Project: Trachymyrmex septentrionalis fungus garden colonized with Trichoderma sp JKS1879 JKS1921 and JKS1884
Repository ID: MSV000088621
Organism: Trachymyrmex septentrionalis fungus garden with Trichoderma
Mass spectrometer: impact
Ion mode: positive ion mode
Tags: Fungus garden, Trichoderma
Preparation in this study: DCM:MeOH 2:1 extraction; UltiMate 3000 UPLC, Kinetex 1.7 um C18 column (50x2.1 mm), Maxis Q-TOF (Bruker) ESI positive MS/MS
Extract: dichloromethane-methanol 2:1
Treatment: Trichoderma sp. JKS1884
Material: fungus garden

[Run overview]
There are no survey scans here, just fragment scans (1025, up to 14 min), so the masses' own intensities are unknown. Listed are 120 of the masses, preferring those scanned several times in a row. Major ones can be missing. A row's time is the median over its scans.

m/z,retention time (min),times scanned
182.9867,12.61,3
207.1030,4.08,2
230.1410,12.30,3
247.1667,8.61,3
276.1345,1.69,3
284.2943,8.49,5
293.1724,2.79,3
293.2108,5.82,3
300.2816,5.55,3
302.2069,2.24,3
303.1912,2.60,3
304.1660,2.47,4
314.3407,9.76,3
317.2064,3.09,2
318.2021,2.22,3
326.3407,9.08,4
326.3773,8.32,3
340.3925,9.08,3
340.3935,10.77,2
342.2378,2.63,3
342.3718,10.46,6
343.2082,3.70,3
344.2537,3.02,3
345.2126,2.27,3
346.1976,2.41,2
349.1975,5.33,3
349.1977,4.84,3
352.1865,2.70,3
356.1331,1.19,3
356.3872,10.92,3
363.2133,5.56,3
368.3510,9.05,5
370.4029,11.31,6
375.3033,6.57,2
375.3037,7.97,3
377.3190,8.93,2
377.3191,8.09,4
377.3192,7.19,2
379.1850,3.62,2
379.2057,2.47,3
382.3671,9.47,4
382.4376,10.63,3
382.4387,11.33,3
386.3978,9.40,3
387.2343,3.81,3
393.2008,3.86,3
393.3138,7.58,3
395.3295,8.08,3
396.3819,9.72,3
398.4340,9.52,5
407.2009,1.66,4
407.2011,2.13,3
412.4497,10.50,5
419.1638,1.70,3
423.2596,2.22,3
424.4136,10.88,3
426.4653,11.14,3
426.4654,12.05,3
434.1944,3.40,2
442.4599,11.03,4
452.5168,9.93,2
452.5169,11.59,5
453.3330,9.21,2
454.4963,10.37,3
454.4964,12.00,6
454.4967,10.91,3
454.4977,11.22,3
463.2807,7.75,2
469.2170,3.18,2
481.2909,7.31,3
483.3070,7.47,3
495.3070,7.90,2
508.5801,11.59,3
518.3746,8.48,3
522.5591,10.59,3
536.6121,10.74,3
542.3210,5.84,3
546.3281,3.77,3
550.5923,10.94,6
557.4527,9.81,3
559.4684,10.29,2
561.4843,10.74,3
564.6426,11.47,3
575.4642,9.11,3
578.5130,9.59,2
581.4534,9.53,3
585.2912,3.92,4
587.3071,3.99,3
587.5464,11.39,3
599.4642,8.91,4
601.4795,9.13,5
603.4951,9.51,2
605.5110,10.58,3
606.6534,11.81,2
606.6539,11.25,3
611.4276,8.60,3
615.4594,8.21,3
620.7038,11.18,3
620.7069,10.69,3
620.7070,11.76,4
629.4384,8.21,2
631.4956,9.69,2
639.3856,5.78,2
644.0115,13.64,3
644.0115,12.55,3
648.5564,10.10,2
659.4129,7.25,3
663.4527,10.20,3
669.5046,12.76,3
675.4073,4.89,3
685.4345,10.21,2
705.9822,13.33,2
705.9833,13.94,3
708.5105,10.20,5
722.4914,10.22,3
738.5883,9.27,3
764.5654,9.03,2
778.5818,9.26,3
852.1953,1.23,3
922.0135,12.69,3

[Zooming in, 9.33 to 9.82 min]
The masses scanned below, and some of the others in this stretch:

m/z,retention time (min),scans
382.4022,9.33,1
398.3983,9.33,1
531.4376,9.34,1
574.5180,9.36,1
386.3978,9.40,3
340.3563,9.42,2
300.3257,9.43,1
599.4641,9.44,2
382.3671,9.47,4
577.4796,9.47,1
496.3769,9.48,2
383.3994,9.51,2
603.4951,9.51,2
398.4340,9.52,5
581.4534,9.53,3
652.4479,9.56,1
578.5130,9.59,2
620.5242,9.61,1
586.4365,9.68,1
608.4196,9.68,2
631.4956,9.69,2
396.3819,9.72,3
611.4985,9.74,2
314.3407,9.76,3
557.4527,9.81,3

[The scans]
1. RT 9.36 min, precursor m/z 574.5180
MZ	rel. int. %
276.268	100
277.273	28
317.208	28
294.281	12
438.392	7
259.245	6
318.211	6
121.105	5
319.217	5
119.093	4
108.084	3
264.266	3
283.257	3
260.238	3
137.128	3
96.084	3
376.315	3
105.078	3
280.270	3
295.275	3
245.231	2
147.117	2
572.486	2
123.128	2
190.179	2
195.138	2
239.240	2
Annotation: Formula candidates: C37H68NO3+ 0.38. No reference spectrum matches.

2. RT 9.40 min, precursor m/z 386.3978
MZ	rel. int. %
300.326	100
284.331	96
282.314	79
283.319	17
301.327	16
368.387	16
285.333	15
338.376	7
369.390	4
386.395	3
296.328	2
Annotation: Ion formula probably C24H52NO2+. This ion alone may not settle the call.

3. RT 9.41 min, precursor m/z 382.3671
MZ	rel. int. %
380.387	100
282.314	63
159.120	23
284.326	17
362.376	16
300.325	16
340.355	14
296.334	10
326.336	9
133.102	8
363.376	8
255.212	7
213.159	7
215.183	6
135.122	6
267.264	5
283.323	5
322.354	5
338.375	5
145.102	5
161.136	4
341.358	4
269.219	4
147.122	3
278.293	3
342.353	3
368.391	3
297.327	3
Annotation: Composition C24H48NO2+; not identified further. Much of the strong signal is not assigned to this ion.

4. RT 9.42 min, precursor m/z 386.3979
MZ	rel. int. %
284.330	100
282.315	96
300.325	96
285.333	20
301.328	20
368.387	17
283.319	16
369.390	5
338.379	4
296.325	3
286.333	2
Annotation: Ion formula probably C24H52NO2+. This ion alone may not settle the call.

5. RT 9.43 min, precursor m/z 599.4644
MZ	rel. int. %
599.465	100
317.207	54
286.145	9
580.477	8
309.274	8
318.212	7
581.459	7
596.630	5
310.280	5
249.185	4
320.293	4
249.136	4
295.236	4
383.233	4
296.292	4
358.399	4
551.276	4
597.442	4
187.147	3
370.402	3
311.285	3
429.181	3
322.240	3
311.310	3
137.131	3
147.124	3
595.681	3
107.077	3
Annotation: Losses from the precursor: H2O to 581.459. By mass alone: 147.124 C5H15N4O+. Formula: undetermined. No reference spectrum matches.

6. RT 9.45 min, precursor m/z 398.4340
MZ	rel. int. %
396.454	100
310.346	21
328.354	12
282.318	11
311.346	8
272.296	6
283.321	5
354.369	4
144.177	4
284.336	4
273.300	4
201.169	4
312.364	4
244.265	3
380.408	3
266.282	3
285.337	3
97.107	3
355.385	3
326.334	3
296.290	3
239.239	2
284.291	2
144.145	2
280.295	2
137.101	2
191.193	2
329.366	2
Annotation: Ion formula probably C26H56NO+. A better scan would help confirm this. Much of the strong signal is not assigned to this ion.

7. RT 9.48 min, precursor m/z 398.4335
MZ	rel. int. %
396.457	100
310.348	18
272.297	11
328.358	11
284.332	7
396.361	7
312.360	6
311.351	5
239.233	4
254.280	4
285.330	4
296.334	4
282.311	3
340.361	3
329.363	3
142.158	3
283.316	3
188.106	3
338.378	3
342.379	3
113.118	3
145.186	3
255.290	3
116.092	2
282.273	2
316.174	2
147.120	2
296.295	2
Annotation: Ion formula probably C26H56NO+.

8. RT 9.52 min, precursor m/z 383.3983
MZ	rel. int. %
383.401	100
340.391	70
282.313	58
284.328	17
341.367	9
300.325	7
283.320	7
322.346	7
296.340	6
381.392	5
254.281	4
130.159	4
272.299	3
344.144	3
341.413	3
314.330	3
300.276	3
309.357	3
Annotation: Ion formula probably C24H51N2O+. A better scan would help confirm this.

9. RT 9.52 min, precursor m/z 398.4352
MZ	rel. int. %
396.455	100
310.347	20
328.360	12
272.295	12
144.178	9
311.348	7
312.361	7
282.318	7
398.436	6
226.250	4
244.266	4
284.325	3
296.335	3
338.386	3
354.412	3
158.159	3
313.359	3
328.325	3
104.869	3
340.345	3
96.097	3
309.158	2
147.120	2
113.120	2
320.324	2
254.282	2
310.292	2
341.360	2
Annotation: Ion formula probably C26H56NO+.

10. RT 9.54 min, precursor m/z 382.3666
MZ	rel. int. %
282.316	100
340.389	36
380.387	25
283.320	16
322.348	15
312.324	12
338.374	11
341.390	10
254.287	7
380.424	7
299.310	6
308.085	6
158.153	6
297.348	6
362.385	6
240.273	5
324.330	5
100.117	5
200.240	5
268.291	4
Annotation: Losses from the precursor: C2H4O2 to 322.348. Assigned product ions: 324.330 C21H42NO+, 322.348 C22H44N+, 282.316 C19H40N+, 254.287 C17H36N+, 200.240 C13H30N+. Ion C24H48NO2+, likely [M+H]+ of C24H47NO2; structure open.

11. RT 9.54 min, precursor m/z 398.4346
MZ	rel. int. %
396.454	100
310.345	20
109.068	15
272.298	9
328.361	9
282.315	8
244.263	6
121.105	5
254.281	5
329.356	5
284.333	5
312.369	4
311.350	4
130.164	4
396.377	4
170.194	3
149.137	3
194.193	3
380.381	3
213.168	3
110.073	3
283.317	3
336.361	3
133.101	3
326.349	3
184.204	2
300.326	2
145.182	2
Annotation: Ion formula probably C26H56NO+. A better scan would help confirm this. Much of the strong signal is not assigned to this ion.

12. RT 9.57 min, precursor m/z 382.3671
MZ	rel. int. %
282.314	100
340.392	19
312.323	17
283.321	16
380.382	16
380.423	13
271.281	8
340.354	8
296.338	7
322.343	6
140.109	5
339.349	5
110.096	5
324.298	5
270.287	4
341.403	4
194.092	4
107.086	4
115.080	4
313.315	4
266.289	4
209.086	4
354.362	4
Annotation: Composition C24H48NO2+; not identified further. A better scan would help confirm this.

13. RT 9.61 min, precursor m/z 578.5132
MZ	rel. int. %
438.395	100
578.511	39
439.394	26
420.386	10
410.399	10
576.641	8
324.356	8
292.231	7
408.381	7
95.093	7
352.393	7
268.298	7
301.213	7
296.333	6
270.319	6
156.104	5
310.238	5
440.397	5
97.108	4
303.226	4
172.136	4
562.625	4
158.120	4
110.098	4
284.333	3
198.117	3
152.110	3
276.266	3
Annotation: Formula candidates: C36H68NO4+ 0.53. Under C36H68NO4+: fragments: 438.395 C27H52NO3+, 420.386 C27H50NO2+. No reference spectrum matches.

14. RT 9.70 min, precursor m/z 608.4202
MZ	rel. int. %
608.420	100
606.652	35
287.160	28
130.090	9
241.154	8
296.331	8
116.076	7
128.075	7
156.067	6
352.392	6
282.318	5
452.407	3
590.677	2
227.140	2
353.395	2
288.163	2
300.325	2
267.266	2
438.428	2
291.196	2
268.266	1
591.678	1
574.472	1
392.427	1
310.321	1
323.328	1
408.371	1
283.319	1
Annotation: Ion formula probably C36H60NNaO3P+. This ion alone may not settle the call.

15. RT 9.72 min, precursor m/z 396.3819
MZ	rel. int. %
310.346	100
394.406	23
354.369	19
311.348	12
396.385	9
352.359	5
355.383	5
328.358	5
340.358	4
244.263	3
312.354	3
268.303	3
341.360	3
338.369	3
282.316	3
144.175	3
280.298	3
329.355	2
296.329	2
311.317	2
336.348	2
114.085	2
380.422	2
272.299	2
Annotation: Ion formula probably C25H50NO2+. A better scan would help confirm this.

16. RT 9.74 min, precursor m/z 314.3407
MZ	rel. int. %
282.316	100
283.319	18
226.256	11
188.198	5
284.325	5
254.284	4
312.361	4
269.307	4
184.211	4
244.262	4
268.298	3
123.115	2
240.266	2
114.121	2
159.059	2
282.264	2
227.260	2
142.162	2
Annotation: Losses from the precursor: CH4O to 282.316. Formula candidates: C20H44NO+ 0.36. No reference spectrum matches.

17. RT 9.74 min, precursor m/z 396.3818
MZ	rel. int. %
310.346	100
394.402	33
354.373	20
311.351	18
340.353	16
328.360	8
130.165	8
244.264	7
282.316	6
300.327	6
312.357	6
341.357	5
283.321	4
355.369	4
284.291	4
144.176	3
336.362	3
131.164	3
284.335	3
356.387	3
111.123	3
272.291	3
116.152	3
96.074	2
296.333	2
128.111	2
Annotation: Losses from the precursor: C2H2O to 354.373. Ion formula probably C25H50NO2+. A better scan would help confirm this.

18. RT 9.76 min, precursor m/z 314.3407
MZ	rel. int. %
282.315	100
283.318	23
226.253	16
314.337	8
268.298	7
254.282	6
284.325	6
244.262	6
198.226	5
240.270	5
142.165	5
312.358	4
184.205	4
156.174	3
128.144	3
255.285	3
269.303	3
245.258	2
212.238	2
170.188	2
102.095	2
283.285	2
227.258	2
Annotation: Losses from the precursor: CH4O to 282.315. Formula candidates: C20H44NO+ 0.50. The first would be C20H43NO as [M+H]+. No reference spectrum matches.

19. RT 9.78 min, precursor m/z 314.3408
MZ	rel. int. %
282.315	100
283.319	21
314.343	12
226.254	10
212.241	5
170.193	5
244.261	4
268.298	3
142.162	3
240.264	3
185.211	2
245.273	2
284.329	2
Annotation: Losses from the precursor: CH4O to 282.315. Formula candidates: C20H44NO+ 0.46. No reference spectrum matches.

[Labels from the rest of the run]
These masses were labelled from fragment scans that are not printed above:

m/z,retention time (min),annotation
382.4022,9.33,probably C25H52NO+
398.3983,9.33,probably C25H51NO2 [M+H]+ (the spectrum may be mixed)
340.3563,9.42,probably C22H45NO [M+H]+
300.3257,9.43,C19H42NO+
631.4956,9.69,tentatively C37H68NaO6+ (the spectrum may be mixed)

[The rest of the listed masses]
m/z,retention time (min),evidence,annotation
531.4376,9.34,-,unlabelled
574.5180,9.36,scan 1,unlabelled
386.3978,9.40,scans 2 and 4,tentatively C24H52NO2+
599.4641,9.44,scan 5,unlabelled
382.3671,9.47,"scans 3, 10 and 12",probably C24H47NO2 [M+H]+
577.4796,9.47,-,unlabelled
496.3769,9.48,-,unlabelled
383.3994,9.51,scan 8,tentatively C24H51N2O+
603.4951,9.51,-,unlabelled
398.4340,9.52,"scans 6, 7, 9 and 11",tentatively C26H56NO+ (the spectrum may be mixed)
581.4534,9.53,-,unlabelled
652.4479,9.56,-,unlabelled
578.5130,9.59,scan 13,unlabelled
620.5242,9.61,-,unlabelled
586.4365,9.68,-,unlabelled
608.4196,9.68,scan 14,tentatively C36H60NNaO3P+
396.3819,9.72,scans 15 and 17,tentatively C25H50NO2+
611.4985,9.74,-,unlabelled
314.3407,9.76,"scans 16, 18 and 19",unlabelled
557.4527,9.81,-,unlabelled